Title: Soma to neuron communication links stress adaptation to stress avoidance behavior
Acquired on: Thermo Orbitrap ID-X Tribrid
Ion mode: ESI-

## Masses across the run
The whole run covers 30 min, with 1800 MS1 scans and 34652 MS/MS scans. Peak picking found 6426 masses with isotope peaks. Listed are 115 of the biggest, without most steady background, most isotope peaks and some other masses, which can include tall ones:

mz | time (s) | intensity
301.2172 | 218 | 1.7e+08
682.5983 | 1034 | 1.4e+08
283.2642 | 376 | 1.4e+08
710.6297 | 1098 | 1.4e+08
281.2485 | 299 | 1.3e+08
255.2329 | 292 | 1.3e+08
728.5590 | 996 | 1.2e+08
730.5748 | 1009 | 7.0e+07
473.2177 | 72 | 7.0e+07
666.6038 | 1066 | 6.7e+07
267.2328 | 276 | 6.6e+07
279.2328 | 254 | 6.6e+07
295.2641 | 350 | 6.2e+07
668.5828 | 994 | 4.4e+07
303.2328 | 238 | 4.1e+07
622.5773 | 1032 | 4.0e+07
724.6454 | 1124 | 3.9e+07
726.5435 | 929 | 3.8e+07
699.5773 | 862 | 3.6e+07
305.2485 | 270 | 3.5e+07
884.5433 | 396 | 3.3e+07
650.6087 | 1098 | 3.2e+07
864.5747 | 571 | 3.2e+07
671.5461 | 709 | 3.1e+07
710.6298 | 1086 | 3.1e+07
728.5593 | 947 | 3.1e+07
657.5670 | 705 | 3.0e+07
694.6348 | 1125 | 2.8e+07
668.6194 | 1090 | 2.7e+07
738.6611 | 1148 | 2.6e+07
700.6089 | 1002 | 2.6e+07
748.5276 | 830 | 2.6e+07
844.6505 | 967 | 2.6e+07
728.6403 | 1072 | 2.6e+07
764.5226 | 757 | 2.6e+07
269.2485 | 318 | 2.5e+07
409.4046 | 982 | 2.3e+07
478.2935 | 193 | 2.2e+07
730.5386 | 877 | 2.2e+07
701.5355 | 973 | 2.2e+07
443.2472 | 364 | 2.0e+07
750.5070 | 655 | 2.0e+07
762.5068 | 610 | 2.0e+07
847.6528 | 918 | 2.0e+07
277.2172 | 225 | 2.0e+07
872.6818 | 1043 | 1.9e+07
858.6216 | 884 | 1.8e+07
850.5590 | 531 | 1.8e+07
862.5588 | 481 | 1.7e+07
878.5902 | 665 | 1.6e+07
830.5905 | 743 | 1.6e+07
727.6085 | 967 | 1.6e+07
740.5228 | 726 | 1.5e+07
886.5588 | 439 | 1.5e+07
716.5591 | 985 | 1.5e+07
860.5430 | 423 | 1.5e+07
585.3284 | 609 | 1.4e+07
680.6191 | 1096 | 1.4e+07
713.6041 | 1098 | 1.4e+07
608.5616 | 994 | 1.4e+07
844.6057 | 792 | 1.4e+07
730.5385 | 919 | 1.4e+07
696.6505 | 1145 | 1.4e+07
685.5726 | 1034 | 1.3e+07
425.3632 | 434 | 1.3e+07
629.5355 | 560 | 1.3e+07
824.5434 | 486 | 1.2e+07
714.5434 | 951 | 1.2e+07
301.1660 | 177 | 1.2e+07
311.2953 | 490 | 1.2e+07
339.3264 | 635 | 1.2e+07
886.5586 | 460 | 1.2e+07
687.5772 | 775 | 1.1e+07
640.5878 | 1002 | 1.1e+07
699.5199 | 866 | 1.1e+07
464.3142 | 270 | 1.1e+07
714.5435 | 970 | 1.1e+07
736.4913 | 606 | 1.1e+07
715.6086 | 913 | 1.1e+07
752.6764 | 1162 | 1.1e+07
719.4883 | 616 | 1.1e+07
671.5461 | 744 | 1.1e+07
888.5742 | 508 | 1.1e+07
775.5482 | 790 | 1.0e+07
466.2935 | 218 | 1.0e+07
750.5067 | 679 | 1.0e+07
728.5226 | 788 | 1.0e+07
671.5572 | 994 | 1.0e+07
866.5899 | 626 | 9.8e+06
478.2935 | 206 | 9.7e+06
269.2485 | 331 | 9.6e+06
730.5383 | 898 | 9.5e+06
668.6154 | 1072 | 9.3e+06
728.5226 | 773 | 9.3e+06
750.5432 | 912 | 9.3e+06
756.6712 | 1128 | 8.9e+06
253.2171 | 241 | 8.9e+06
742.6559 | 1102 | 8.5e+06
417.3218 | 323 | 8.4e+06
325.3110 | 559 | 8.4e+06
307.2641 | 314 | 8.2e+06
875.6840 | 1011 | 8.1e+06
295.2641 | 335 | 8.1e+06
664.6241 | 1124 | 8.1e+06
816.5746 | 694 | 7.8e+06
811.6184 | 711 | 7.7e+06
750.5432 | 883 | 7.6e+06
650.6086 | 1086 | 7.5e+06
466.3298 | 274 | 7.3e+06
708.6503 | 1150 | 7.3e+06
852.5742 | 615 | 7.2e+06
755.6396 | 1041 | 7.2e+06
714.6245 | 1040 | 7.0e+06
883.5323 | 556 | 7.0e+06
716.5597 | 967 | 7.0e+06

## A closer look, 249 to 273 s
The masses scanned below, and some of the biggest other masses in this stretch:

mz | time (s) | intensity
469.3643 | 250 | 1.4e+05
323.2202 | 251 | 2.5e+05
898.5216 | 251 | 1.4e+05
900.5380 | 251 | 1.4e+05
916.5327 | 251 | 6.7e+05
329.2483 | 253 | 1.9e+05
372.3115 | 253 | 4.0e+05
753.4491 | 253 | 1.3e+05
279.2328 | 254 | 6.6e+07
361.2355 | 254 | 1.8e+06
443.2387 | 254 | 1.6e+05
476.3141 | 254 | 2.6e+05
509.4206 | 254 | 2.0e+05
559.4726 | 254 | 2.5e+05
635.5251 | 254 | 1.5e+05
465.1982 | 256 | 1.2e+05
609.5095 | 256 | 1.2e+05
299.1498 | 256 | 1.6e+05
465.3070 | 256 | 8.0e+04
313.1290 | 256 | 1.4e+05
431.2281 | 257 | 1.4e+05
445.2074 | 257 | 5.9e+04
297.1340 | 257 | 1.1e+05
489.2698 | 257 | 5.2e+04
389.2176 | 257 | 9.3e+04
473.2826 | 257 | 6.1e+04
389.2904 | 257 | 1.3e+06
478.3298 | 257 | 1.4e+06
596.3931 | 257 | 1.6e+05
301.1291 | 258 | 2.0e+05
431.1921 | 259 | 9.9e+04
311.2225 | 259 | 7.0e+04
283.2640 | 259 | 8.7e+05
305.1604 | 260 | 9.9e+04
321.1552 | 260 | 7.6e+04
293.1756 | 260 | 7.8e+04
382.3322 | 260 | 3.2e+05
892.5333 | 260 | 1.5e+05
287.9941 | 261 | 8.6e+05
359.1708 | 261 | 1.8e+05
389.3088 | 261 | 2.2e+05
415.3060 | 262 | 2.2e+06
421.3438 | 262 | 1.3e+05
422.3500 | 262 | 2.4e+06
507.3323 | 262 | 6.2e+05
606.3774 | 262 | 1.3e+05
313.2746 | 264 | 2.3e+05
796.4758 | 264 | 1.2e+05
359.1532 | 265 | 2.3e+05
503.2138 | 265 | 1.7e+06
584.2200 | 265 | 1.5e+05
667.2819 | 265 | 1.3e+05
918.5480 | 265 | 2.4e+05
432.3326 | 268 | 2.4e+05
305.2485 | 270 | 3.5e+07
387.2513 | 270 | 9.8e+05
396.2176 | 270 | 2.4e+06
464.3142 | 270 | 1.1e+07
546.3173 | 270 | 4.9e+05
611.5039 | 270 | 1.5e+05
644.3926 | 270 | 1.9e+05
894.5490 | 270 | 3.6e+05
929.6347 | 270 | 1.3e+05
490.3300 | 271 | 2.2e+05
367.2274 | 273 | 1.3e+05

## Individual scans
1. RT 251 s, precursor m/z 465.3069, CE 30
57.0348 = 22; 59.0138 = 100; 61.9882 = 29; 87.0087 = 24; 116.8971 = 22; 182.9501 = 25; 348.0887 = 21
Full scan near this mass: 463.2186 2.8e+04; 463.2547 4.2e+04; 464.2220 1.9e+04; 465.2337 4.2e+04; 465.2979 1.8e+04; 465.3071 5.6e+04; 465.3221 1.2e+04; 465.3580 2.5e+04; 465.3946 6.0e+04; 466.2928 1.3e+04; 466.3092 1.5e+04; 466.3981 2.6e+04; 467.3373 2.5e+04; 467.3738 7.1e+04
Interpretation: Candidate ion formulas, none certain: C24H41N4O5- 0.24. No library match. The spectrum may be mixed.

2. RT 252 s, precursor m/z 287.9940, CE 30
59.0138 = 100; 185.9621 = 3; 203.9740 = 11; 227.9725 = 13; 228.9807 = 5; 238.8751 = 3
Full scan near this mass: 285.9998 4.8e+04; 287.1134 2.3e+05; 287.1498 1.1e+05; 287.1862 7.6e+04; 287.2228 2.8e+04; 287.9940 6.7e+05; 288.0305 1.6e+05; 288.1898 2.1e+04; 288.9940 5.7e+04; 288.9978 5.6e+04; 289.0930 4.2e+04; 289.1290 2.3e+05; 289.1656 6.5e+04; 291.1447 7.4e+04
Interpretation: Mass differences fit C2H4O2 to 227.9725. Formula: undetermined. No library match.

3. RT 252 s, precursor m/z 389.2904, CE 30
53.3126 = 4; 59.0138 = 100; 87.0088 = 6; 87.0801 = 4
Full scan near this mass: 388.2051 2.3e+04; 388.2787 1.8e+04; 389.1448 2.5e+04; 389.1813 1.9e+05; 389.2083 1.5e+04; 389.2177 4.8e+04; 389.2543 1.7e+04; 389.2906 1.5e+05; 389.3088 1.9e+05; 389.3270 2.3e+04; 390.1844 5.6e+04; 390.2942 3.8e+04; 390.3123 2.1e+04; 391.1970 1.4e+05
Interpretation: Best ion formula, uncertain: C21H41O6-. (p = 0.89) The spectrum may be mixed.
Peaks: 87.0088 = C3H3O3-; 59.0138 = C2H3O2-

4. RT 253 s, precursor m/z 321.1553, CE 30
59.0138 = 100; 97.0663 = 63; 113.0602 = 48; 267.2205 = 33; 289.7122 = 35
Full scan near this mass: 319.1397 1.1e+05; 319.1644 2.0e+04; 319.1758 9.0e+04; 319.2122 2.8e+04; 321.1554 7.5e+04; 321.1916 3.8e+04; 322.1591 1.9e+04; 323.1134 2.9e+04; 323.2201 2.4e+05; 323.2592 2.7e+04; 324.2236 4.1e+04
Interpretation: Best ion formula, uncertain: C14H25O8-. (p = 0.80).
Peaks: 113.0602 = C6H9O2-; 97.0663 = C6H9O-; 59.0138 = C2H3O2-

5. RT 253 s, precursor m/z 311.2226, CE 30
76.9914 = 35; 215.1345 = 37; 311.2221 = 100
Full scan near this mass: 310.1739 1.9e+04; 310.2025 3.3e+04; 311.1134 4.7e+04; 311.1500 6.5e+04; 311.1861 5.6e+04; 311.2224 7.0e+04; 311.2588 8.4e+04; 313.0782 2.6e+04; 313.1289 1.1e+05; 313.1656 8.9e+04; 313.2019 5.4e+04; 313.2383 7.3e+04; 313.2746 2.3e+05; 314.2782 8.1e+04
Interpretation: Ion formula C18H31O4-; adduct and structure open. A better scan would help confirm this. The spectrum may be mixed.

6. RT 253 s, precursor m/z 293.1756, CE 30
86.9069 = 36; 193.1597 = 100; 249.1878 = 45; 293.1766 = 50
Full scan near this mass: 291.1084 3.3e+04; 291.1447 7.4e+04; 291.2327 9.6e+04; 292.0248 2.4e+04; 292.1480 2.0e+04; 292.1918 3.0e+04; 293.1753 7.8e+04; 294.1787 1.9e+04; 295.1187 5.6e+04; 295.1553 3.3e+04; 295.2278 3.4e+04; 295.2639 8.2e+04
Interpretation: Likely formula C17H26O4 ([M-H]-, ion C17H25O4-). (p = 0.88).
Candidates for C17H26O4 [M-H]-, with the chance of each: CC(C(=O)O)C(=O)OC1(C(C)C)C2CC3CC(C2)CC1C3 (9%); CC(C(=O)O)C(=O)OC1(C(C)C)CC2CC1C1CCCC21 (8%); CC(C(=O)O)C(=O)OC(C)(C)C12CC3CC(CC(C3)C1)C2 (3%); none of these (80%)
Peaks: 293.1766 = C17H25O4- precursor; 193.1597 = C13H21O-

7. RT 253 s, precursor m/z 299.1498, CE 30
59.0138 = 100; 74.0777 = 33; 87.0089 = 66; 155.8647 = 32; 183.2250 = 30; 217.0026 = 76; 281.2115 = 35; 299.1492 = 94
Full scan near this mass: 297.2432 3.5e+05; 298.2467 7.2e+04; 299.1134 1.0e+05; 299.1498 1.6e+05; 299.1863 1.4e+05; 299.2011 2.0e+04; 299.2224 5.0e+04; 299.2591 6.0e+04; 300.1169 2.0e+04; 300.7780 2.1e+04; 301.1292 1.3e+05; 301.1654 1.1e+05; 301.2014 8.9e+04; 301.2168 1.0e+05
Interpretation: Best ion formula, uncertain: C15H23O6-. A better scan would help confirm this. The spectrum may be mixed.

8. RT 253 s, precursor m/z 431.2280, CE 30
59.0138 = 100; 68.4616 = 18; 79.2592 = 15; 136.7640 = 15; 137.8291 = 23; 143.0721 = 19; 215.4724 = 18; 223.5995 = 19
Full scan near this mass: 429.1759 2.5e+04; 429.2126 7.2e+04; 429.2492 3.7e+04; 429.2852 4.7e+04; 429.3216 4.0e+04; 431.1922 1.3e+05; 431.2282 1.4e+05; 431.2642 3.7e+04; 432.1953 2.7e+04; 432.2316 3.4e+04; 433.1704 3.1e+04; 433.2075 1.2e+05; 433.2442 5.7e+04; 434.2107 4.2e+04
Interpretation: Best ion formula, uncertain: C21H35O9-. (p = 0.81) The spectrum may be mixed.
Peaks: 143.0721 = C7H11O3-; 59.0138 = C2H3O2-

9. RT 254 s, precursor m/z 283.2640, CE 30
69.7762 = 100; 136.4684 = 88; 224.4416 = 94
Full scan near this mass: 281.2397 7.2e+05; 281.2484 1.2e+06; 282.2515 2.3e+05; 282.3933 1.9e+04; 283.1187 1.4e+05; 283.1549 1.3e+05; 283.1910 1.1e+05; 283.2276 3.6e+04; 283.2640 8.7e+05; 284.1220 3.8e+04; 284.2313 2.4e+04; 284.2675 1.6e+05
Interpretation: Ion formula C18H35O2-; adduct and structure open. A better scan would help confirm this. Some main peaks are unassigned, so the spectrum may be mixed.

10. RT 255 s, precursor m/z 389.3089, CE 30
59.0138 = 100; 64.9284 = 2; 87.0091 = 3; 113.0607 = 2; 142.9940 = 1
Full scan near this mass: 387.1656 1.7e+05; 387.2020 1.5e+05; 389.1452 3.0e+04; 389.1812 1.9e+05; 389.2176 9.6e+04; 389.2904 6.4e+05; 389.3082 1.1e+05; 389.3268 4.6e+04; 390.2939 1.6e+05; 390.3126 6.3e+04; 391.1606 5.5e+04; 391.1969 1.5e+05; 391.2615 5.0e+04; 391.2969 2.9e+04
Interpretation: Formula: undetermined. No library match. The spectrum may be mixed.

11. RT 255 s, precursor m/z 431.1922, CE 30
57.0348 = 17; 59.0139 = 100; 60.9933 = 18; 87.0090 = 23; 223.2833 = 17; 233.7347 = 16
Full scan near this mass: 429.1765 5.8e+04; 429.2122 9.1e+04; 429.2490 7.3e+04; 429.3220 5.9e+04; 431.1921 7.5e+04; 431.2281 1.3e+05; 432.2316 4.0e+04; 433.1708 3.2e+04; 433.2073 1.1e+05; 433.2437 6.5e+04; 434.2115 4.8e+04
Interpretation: Best ion formula, uncertain: C20H31O10-. (p = 0.62) The spectrum may be mixed.
Peaks: 87.0090 = C3H3O3-; 60.9933 = CHO3-; 59.0139 = C2H3O2-; 57.0348 = C3H5O-

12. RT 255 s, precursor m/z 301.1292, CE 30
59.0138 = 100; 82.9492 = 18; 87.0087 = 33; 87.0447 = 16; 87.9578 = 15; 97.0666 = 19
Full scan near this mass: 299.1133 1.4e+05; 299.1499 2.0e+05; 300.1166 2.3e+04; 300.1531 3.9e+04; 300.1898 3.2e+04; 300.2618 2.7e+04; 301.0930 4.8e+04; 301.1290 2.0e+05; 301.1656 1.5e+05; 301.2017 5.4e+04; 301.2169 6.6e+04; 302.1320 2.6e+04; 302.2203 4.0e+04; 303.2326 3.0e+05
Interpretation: Best ion formula, uncertain: C14H21O7-. (p = 0.68) The spectrum may be mixed.
Peaks: 97.0666 = C6H9O-; 87.0447 = C4H7O2-; 87.0087 = C3H3O3-; 59.0138 = C2H3O2-

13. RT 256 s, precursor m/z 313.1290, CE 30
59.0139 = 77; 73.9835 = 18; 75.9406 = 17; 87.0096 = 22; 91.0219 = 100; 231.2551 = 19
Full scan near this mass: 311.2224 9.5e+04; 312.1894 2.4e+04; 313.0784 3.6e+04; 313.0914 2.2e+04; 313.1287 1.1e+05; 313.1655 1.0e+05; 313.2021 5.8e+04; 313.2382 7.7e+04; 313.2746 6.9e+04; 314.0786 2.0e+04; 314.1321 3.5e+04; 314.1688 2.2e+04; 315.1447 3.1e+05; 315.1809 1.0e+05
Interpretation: Best ion formula, uncertain: C15H21O7-. A better scan would help confirm this. The spectrum may be mixed.

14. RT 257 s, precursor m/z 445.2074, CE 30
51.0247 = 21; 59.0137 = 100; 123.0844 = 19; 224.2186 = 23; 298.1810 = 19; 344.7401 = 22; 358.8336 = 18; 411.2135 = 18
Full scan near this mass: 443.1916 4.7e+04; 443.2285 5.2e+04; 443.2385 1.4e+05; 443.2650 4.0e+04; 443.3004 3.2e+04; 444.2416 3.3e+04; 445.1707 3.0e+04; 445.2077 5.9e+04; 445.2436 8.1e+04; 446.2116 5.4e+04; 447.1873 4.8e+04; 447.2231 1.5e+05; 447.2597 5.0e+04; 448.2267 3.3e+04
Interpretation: Formula: undetermined. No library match. The spectrum may be mixed.

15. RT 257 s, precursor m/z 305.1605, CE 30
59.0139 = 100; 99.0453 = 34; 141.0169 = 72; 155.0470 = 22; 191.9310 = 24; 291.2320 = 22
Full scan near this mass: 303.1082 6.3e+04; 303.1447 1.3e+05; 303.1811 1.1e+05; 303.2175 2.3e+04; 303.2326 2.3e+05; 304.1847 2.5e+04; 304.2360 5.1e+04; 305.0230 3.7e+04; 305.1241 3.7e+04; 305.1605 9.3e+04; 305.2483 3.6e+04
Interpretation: Best ion formula, uncertain: C14H25O7-. A better scan would help confirm this. The spectrum may be mixed.

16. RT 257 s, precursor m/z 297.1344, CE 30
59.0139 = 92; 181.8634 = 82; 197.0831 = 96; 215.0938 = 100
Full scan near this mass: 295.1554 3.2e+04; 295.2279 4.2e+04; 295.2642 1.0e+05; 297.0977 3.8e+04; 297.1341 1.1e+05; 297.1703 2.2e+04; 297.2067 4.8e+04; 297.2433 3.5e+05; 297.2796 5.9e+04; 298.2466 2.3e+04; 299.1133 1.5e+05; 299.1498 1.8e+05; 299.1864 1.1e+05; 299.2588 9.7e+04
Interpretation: Best ion formula, uncertain: C15H21O6-. A better scan would help confirm this. The spectrum may be mixed.

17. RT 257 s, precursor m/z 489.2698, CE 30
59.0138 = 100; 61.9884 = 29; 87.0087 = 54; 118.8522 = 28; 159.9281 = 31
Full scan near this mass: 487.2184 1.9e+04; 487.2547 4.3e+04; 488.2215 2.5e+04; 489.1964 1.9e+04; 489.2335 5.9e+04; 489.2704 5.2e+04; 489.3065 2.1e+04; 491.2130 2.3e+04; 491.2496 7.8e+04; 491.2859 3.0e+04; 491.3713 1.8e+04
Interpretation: Best ion formula, uncertain: C24H41O10-. A better scan would help confirm this. (p = 0.85) The spectrum may be mixed.
Peaks: 87.0087 = C3H3O3-; 59.0138 = C2H3O2-

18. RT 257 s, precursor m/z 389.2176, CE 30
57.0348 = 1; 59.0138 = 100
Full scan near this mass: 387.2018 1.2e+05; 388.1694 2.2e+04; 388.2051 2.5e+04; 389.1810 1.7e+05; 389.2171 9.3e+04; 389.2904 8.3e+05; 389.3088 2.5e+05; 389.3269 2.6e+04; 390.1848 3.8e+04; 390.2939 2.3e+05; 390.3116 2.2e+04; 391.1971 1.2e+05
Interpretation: Best ion formula, uncertain: C19H33O8-. (p = 0.66) The spectrum may be mixed.
Peaks: 59.0138 = C2H3O2-

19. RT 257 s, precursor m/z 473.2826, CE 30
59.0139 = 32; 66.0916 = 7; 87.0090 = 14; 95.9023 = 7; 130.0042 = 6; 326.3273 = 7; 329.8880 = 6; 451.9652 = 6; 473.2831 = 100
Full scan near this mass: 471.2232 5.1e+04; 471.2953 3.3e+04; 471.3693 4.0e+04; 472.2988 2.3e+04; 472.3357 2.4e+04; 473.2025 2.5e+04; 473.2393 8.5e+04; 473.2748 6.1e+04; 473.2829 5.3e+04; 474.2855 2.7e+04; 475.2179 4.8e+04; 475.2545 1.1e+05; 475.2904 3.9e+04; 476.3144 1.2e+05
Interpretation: Formula: undetermined. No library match. The spectrum may be mixed.

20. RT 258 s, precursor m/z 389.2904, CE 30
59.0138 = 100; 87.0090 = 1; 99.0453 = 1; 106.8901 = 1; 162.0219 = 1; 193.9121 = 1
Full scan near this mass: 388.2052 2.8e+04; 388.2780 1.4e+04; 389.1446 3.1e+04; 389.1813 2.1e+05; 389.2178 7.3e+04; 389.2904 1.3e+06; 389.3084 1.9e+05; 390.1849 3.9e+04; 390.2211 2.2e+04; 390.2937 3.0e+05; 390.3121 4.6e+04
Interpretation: Ion formula C21H41O6-; adduct and structure open. (p = 0.92).
Peaks: 59.0138 = C2H3O2-

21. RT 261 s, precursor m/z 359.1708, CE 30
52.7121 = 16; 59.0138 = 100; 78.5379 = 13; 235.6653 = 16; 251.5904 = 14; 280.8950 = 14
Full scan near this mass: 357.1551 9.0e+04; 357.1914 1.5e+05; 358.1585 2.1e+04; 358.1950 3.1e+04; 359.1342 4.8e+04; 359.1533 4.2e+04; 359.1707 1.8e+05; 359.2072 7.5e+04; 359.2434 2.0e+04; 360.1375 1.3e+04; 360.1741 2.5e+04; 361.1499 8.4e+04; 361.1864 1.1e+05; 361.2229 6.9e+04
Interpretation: Ion formula C17H27O8-; adduct and structure open. A better scan would help confirm this. (p = 0.97) The spectrum may be mixed.
Peaks: 59.0138 = C2H3O2-

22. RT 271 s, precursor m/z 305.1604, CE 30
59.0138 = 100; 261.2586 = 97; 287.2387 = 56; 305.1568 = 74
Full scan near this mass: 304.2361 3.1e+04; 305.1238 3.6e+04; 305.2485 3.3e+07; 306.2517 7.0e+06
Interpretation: Best ion formula, uncertain: C14H25O7-. A better scan would help confirm this. The spectrum may be mixed.

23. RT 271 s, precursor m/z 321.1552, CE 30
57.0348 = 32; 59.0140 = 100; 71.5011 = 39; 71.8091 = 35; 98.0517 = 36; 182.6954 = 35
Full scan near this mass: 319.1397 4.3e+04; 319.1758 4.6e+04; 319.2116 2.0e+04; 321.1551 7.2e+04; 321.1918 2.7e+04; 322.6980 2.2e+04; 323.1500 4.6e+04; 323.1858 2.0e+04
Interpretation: Ion formula C14H25O8-; adduct and structure open. Some main peaks are unassigned, so the spectrum may be mixed.

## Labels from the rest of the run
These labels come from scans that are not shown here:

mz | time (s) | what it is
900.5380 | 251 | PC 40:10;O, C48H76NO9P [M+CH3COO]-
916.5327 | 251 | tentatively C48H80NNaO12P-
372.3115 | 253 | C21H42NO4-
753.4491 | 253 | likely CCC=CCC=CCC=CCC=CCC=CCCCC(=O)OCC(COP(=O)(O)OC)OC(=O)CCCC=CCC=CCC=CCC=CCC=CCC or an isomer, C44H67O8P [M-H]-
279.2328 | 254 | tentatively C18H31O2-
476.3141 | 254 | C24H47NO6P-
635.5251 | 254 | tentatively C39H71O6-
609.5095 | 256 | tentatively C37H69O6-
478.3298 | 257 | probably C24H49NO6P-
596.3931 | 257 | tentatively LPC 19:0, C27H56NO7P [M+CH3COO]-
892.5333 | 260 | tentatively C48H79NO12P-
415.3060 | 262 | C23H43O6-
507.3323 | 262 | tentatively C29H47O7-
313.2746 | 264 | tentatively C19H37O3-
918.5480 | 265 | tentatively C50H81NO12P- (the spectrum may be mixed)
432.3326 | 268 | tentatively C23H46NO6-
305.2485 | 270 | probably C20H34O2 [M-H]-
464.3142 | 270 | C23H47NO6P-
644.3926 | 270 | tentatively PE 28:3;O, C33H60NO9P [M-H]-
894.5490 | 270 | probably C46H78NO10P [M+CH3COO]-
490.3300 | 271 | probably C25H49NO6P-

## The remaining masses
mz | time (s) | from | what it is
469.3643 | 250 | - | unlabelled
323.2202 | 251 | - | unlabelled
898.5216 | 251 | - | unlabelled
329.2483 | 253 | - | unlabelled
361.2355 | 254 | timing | probably [M-H+CH3COONa]- of the molecule that gives 279.2328 (tentatively C18H32O2)
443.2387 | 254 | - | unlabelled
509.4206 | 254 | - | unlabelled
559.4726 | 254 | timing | probably [2M-H]- of the molecule that gives 279.2328 (tentatively C18H32O2)
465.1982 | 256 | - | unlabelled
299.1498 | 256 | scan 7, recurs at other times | tentatively C15H23O6- (the spectrum may be mixed) (perhaps background, or a peak's tail)
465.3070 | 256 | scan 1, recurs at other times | unlabelled (perhaps background, or a peak's tail)
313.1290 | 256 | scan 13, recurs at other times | tentatively C15H21O7- (the spectrum may be mixed) (perhaps background, or a peak's tail)
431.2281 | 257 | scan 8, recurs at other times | tentatively C21H35O9- (the spectrum may be mixed) (perhaps background, or a peak's tail)
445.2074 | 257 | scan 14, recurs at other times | unlabelled (perhaps background, or a peak's tail)
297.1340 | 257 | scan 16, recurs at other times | tentatively C15H21O6- (the spectrum may be mixed) (perhaps background, or a peak's tail)
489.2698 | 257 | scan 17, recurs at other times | tentatively C24H41O10- (the spectrum may be mixed) (perhaps background, or a peak's tail)
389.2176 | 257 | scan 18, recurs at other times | tentatively C19H33O8- (the spectrum may be mixed) (perhaps background, or a peak's tail)
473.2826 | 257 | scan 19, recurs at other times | unlabelled (perhaps background, or a peak's tail)
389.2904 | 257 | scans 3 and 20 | tentatively C21H41O6- (the spectrum may be mixed)
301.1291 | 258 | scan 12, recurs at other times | tentatively C14H21O7- (the spectrum may be mixed) (perhaps background, or a peak's tail)
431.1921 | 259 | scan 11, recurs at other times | tentatively C20H31O10- (the spectrum may be mixed) (perhaps background, or a peak's tail)
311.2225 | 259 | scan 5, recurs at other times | probably C18H31O4- (the spectrum may be mixed) (perhaps background, or a peak's tail)
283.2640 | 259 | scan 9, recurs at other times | probably C18H35O2- (the spectrum may be mixed) (perhaps background, or a peak's tail)
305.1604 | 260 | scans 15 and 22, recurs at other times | tentatively C14H25O7- (the spectrum may be mixed) (perhaps background, or a peak's tail)
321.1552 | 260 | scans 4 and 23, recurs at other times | tentatively C14H25O8- (perhaps background, or a peak's tail)
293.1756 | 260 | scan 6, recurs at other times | probably C17H26O4 [M-H]- (perhaps background, or a peak's tail)
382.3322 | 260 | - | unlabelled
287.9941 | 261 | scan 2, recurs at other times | unlabelled (perhaps background, or a peak's tail)
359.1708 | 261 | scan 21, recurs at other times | probably C17H27O8- (the spectrum may be mixed) (perhaps background, or a peak's tail)
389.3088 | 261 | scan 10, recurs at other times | unlabelled (perhaps background, or a peak's tail)
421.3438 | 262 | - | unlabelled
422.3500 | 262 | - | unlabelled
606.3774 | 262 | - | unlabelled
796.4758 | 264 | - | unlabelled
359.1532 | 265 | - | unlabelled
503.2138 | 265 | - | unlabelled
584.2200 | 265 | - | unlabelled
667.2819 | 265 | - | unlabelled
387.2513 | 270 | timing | probably [M-H+CH3COONa]- of the molecule that gives 305.2485 (C20H34O2)
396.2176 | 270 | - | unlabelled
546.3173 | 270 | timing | probably [M-H+CH3COONa]- of the molecule that gives 464.3142 (C23H48NO6P)
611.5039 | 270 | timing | probably [2M-H]- of the molecule that gives 305.2485 (C20H34O2)
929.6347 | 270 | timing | probably [2M-H]- of the molecule that gives 464.3142 (C23H48NO6P)
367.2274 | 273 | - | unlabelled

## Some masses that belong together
- At 254 s, 3 masses probably come from one molecule, C18H32O2: 279.2328 [M-H]-, 361.2355 [M-H+CH3COONa]- and 559.4726 [2M-H]-.
- At 270 s, 3 masses probably come from one molecule, C20H34O2: 305.2485 [M-H]-, 387.2513 [M-H+CH3COONa]- and 611.5039 [2M-H]-.
- At 270 s, 3 masses probably come from one molecule, C23H48NO6P: 464.3142 [M-H]-, 546.3173 [M-H+CH3COONa]- and 929.6347 [2M-H]-.